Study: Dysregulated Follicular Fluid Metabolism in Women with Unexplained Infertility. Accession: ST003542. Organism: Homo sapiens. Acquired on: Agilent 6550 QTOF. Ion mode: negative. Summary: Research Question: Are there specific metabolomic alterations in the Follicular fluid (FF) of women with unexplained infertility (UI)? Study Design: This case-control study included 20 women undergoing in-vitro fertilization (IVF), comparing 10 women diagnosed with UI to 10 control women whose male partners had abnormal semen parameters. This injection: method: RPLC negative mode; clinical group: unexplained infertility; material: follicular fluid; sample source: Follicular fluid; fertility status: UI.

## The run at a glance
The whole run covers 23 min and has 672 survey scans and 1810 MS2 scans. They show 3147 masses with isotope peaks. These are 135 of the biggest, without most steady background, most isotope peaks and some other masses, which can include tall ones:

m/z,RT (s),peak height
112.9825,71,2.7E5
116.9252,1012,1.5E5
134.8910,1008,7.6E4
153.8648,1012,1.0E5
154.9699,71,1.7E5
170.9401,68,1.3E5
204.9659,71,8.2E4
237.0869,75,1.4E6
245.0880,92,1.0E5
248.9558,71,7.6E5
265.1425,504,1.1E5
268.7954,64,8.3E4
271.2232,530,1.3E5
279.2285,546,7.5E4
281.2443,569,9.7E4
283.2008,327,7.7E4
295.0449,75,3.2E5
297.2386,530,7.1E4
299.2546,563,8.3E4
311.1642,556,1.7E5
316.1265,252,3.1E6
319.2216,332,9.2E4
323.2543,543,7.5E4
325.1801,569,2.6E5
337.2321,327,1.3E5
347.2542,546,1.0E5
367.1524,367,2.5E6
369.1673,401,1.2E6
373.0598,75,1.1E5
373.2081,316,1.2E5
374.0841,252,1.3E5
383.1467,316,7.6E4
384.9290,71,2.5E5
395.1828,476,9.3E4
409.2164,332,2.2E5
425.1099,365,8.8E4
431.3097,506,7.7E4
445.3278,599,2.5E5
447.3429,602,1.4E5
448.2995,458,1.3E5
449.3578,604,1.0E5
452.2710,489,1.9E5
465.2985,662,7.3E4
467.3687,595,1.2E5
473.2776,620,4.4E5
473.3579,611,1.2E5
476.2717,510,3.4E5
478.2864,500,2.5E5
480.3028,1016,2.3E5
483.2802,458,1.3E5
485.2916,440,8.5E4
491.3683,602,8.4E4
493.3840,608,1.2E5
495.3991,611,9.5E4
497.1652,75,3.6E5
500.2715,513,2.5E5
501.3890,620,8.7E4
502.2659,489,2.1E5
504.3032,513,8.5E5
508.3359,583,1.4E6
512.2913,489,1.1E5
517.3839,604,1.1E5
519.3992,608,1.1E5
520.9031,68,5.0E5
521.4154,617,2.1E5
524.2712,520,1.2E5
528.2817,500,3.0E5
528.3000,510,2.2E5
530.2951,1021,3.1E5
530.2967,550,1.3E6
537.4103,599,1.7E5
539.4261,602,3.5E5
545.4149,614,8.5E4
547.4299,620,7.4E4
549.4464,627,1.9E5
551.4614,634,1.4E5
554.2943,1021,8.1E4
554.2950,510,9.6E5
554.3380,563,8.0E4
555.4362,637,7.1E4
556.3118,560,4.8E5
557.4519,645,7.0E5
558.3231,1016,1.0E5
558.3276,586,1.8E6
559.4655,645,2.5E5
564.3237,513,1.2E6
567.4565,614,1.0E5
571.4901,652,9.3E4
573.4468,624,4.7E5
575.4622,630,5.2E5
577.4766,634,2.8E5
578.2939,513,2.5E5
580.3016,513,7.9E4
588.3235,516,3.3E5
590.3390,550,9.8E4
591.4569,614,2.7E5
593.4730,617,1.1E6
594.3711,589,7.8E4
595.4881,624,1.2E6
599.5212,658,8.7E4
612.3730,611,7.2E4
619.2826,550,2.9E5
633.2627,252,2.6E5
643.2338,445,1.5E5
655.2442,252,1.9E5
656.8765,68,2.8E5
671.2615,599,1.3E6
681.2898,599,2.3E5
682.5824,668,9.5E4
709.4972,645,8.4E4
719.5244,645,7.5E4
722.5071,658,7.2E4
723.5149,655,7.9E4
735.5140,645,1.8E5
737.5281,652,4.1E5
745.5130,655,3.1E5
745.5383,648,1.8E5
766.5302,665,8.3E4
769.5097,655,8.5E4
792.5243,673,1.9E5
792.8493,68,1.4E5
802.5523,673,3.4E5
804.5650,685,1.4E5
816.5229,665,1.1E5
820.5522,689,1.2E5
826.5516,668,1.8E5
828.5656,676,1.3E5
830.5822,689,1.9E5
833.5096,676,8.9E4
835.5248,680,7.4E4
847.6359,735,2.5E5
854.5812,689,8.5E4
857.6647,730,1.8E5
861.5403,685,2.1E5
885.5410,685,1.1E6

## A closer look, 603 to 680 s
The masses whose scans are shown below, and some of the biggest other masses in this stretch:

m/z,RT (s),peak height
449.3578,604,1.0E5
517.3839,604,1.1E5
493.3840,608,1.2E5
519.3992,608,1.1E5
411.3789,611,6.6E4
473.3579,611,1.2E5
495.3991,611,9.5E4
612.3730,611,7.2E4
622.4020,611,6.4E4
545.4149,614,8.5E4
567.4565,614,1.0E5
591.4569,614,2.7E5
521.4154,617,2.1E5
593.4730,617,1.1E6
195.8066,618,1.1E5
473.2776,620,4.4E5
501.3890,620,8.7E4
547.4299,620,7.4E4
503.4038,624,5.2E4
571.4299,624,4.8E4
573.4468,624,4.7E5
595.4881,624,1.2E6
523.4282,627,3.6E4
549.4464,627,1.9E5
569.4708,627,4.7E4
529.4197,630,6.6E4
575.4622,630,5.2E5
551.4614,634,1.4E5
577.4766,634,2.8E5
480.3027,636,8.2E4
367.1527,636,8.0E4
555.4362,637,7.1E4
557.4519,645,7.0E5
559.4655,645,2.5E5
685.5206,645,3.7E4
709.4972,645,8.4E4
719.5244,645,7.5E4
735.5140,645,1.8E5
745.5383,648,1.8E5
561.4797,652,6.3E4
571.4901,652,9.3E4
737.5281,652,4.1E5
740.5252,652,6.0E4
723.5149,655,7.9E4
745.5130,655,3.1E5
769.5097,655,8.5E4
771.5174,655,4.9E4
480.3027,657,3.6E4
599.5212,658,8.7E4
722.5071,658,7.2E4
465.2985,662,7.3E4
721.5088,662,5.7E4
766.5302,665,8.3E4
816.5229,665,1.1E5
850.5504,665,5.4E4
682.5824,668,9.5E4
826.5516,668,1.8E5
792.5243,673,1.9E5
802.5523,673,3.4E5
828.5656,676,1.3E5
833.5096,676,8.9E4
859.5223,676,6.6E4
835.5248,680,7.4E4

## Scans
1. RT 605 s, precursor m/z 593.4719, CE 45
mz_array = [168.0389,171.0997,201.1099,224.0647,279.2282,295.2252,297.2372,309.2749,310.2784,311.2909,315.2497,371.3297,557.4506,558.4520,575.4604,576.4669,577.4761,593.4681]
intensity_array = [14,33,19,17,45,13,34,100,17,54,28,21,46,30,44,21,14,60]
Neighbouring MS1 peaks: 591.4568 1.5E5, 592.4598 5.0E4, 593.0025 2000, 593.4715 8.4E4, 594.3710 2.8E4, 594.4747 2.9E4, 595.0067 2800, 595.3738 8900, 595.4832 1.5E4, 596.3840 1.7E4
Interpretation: Precursor loses H2O to 575.4604, 2 H2O to 557.4506.

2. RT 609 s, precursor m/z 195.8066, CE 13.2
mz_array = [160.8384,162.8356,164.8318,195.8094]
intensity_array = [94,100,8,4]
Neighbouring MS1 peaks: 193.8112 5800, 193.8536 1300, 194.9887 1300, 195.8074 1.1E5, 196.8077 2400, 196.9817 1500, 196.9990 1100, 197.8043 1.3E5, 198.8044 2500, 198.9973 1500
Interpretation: Reads as inorganic or metal-containing ion. (p = 0.80)

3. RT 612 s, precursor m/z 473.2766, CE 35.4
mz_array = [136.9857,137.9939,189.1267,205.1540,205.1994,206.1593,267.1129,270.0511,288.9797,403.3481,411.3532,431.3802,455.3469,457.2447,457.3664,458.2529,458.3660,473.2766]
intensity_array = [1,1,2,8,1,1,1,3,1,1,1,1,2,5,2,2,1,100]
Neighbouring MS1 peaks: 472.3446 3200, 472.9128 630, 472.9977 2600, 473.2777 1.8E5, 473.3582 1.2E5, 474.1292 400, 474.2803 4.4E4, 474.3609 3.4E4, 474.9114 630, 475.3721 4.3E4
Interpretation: Ion formula probably C28H42O4P-. A better scan would help confirm this.

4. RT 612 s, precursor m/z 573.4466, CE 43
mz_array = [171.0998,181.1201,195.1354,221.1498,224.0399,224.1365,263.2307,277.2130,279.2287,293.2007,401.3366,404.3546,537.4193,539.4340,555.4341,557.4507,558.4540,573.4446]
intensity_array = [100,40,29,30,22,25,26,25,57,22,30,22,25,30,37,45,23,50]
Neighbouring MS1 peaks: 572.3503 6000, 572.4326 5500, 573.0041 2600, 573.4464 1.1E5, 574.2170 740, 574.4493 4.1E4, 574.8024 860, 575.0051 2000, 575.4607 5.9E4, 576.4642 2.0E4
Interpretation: Ion formula probably C36H61O5-. A better scan would help confirm this. Some main peaks are unassigned, so the spectrum may be mixed.

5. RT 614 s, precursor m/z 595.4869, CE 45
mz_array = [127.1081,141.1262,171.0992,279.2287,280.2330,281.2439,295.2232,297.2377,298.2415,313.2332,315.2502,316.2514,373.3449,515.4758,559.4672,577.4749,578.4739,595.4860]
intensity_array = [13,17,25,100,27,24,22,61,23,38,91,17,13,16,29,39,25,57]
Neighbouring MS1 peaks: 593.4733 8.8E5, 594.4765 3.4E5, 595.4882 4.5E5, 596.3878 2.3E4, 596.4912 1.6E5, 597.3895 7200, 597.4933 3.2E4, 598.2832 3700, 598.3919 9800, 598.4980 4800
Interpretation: Possibly a dimer of the ion at 297.2377. Precursor loses H2O to 577.4749, 2 H2O to 559.4672.

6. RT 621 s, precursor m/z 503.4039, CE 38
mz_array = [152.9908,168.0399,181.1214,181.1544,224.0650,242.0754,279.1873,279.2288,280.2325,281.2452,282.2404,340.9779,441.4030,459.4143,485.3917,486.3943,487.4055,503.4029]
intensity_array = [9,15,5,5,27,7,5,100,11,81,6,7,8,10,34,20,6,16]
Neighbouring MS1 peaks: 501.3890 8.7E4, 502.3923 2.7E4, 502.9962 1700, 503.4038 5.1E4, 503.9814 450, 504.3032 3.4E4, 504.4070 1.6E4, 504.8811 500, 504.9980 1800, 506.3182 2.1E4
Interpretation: Ion formula probably C32H55O4-. A better scan would help confirm this.

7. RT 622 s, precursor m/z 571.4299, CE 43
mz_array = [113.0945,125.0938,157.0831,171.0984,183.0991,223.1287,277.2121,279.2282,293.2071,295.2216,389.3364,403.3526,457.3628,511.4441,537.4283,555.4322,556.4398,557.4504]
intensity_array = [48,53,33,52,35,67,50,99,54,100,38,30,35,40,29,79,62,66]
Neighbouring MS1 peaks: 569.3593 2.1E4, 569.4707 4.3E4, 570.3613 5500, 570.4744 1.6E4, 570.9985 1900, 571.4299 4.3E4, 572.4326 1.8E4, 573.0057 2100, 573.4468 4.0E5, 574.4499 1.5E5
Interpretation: Ion formula probably C34H60NaO5-. This ion alone may not settle the call. (p = 0.80).
Peaks:
  125.0938: C6H14NaO-
  157.0831: C6H14NaO3-
  171.0984: C7H16NaO3-
  183.0991: C8H16NaO3-
  223.1287: C11H20NaO3-
  277.2121: C16H30NaO2-
  279.2282: C16H32NaO2-
  293.2071: C16H30NaO3-
  295.2216: C16H32NaO3-
  389.3364: C24H46NaO2-

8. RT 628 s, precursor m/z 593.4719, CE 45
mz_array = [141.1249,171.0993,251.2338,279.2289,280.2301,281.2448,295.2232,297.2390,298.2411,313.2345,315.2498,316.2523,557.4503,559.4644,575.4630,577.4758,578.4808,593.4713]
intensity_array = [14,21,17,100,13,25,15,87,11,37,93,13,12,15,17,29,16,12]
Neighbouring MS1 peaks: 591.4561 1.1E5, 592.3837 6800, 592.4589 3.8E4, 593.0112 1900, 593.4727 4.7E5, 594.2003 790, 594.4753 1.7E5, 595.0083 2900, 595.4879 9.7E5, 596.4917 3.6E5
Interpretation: Ion formula probably C36H65O6-. This ion alone may not settle the call. Some main peaks are unassigned, so the spectrum may be mixed.

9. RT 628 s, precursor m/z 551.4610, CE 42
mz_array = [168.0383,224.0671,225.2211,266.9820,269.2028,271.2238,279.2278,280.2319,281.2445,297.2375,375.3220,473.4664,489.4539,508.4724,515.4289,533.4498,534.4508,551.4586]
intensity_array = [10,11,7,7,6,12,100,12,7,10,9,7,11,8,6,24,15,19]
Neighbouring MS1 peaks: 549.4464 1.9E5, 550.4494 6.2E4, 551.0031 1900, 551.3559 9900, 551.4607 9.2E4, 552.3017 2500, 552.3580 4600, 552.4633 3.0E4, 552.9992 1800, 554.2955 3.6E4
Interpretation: Precursor loses H2O to 533.4498.

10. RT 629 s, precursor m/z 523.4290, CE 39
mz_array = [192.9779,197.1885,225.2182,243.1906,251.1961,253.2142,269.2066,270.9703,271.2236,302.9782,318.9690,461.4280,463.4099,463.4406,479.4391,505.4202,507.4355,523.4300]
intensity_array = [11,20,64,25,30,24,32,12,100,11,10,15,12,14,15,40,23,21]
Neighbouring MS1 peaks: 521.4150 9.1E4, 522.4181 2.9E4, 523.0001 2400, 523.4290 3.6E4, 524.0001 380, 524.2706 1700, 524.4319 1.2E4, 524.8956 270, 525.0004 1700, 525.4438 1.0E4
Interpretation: Precursor loses CO2 to 479.4391, C2H4O2 to 463.4099.

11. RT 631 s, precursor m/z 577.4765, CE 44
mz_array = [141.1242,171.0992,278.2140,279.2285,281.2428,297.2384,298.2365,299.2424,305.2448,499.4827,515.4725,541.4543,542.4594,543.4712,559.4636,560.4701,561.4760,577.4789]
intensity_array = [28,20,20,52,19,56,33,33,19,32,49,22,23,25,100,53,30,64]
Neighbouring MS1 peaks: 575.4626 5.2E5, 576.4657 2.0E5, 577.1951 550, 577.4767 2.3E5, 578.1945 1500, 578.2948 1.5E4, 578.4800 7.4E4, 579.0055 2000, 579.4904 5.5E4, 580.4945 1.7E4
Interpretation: Ion formula probably C36H65O5-. A better scan would help confirm this. Some main peaks are unassigned, so the spectrum may be mixed.

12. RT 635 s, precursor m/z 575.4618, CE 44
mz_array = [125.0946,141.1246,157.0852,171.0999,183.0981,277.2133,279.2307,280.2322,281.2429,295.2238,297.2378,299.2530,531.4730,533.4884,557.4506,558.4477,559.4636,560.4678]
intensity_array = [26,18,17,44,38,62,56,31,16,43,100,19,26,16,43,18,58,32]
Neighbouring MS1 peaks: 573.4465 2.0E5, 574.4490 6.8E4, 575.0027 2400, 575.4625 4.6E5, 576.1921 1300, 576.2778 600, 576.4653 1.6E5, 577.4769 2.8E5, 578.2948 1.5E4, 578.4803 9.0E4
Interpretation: The ion is C36H63O5-. A better scan would help confirm this. Some main peaks are unassigned, so the spectrum may be mixed.

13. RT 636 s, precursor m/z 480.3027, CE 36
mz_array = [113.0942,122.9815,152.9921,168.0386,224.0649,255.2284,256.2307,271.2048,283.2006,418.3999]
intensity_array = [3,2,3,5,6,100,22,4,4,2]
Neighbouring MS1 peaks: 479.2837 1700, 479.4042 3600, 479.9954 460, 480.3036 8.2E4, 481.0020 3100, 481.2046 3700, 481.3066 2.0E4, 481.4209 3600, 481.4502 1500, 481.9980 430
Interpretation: Ion formula probably C23H47NO7P-. Some main peaks are unassigned, so the spectrum may be mixed.

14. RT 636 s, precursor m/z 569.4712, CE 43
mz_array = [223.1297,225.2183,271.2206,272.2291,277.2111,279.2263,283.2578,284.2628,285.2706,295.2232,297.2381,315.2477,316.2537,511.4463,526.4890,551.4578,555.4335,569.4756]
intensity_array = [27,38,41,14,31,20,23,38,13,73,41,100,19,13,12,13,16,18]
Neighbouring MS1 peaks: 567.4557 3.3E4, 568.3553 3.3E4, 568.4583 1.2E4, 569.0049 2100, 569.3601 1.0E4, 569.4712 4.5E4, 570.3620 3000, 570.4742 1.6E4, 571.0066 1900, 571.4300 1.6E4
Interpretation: Precursor loses H2O to 551.4578.

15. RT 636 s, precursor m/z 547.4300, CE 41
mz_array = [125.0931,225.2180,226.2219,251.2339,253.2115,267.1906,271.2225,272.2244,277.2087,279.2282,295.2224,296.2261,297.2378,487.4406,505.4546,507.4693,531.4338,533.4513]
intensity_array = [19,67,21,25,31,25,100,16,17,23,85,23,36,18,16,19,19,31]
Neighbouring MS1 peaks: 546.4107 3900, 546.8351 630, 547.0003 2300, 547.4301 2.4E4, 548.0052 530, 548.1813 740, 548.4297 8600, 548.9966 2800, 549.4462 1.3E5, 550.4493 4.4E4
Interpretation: No annotation.

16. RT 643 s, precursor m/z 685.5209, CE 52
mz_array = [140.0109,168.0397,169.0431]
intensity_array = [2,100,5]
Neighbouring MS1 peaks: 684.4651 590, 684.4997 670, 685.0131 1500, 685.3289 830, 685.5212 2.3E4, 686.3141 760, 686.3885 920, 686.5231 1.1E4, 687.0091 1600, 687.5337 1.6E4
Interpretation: Ion formula probably C38H74N2O6P-. A better scan would help confirm this.

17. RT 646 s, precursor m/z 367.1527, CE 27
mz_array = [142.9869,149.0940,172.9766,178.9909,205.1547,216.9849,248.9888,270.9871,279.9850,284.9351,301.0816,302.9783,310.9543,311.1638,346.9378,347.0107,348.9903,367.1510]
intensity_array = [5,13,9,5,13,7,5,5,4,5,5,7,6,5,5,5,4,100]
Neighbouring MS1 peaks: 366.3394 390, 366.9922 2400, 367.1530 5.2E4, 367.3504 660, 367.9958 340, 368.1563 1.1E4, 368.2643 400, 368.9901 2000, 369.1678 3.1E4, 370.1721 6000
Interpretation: Ion formula probably C22H23O5-.

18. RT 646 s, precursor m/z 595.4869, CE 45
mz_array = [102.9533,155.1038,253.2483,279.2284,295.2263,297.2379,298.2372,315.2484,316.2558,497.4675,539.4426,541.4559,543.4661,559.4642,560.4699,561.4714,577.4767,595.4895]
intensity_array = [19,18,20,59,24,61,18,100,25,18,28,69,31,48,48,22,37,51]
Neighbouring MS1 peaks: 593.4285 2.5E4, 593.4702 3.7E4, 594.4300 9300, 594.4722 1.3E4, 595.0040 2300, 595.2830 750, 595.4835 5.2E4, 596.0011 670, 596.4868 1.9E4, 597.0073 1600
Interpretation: Possibly a dimer of the ion at 297.2379. Precursor loses H2O to 577.4767, 2 H2O to 559.4642, 3 H2O to 541.4559.

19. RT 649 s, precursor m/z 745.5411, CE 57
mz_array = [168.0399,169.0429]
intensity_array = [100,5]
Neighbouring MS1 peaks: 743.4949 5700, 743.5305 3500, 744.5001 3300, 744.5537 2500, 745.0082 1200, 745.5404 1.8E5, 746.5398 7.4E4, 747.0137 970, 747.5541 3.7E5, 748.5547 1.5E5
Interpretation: Ion formula probably C40H78N2O8P-. This ion alone may not settle the call.

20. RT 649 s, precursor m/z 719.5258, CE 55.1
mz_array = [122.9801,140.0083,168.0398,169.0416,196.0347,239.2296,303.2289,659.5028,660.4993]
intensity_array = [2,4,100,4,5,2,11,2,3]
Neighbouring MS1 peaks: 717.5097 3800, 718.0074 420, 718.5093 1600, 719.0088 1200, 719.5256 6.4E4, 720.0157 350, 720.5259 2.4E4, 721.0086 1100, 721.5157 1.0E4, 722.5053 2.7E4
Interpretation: Ion formula probably C38H76N2O8P-. This ion alone may not settle the call.

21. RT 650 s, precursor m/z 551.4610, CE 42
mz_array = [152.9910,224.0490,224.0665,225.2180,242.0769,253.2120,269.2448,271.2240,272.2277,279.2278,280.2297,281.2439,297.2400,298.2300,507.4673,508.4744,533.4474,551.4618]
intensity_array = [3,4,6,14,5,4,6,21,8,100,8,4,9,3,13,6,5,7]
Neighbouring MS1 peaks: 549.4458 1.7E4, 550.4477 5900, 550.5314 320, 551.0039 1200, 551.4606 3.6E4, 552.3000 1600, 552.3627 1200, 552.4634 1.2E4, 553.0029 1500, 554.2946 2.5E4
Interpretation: No confident match or formula.

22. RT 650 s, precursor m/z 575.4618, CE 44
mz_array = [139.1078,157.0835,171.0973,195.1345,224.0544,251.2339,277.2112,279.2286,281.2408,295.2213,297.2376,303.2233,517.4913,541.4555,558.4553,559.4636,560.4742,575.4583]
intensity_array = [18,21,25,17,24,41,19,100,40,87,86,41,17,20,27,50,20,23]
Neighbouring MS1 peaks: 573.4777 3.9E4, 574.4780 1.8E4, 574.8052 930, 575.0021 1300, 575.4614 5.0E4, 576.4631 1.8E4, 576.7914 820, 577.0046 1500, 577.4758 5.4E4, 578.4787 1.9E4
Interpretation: Ion formula probably C36H63O5-. A better scan would help confirm this. Some main peaks are unassigned, so the spectrum may be mixed.

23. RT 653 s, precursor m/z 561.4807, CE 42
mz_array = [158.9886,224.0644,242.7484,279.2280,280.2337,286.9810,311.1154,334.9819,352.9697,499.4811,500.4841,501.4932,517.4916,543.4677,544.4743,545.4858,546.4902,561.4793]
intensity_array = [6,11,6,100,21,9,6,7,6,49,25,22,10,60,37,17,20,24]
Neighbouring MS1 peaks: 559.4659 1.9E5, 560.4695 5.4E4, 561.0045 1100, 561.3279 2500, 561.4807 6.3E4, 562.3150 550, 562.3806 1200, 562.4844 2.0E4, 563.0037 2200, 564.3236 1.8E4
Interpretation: Precursor loses H2O to 543.4677, CO2 to 517.4916. Formula candidates: C31H65N2O6-, score 0.61. The first would be C31H66N2O6 as [M-H]-. If C31H65N2O6-: fragment formulas: 543.4677 C31H63N2O5-, 517.4916 C30H65N2O4-, 499.4811 C30H63N2O3-, 279.2280 C13H31N2O4-.

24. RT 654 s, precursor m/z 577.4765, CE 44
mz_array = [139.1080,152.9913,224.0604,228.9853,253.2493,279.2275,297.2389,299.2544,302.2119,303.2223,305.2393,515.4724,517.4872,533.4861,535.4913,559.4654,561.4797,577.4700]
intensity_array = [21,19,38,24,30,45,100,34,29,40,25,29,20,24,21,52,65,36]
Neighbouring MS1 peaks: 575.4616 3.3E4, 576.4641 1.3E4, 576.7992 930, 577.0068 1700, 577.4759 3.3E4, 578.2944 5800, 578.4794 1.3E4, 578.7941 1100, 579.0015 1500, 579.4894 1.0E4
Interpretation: Precursor loses H2O to 559.4654, CO2 to 533.4861.

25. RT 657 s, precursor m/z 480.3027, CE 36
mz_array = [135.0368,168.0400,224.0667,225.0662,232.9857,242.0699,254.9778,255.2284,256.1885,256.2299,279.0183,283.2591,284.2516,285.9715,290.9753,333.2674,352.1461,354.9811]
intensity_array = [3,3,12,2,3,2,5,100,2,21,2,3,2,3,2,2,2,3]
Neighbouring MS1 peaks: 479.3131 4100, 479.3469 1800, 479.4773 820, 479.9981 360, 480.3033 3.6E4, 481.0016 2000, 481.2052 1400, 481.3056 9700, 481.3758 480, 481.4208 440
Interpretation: Ion formula probably C23H47NO7P-. Some main peaks are unassigned, so the spectrum may be mixed.

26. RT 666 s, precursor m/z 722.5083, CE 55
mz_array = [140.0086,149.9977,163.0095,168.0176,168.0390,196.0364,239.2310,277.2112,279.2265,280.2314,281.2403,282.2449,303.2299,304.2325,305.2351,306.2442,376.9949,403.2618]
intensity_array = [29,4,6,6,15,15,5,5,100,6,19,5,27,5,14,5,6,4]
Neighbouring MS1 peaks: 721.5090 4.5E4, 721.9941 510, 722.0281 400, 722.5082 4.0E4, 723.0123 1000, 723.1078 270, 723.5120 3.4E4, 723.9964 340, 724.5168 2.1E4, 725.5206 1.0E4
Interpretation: Ion formula probably C41H73NO7P-. A better scan would help confirm this.

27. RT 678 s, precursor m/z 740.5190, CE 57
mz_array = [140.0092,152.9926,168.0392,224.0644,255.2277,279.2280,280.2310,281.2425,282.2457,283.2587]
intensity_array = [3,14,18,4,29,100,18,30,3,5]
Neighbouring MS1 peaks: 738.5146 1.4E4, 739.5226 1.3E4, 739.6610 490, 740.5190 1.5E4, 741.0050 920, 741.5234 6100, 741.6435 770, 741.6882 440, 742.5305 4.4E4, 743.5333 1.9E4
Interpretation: Ion formula probably C41H75NO8P-. This spectrum alone may not be enough to confirm it. Some main peaks are unassigned, so the spectrum may be mixed.

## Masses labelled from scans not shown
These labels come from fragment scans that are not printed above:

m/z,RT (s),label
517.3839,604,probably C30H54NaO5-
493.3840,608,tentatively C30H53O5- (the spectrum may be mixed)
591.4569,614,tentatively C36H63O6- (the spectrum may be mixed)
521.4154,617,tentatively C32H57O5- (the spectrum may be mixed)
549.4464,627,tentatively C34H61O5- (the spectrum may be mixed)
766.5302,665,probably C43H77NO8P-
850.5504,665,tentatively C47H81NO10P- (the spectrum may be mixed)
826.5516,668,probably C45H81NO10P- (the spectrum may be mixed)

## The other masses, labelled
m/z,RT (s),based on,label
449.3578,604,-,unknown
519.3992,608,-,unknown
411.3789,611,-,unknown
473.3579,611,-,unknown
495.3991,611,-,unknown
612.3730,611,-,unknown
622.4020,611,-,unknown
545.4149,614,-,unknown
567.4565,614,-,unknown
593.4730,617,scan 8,tentatively C36H65O6- (the spectrum may be mixed)
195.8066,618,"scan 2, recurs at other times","probably an inorganic or metal-containing ion (perhaps background, or a peak's tail)"
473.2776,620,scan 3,tentatively C28H42O4P-
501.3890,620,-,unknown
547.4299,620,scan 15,unknown
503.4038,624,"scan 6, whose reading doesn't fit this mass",unknown
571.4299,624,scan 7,tentatively C34H60NaO5-
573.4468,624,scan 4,tentatively C36H61O5- (the spectrum may be mixed)
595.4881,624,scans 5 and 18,unknown
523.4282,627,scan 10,unknown
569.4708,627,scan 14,unknown
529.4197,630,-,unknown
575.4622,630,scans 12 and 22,probably C36H63O5- (the spectrum may be mixed)
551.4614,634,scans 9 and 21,unknown
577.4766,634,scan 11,tentatively C36H65O5- (the spectrum may be mixed)
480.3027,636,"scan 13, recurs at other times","tentatively C23H47NO7P- (the spectrum may be mixed) (perhaps background, or a peak's tail)"
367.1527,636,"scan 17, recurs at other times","tentatively C22H23O5- (perhaps background, or a peak's tail)"
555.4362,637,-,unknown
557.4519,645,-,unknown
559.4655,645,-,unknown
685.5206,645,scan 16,tentatively C38H74N2O6P-
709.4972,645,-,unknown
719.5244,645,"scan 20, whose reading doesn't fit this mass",unknown
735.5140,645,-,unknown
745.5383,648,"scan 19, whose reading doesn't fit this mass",unknown
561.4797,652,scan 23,unknown
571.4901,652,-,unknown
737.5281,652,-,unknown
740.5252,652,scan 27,tentatively C41H75NO8P- (the spectrum may be mixed)
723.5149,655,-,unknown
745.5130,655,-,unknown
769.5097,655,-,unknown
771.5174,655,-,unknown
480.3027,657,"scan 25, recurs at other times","tentatively C23H47NO7P- (the spectrum may be mixed) (perhaps background, or a peak's tail)"
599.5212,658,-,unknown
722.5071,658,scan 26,tentatively C41H73NO7P-
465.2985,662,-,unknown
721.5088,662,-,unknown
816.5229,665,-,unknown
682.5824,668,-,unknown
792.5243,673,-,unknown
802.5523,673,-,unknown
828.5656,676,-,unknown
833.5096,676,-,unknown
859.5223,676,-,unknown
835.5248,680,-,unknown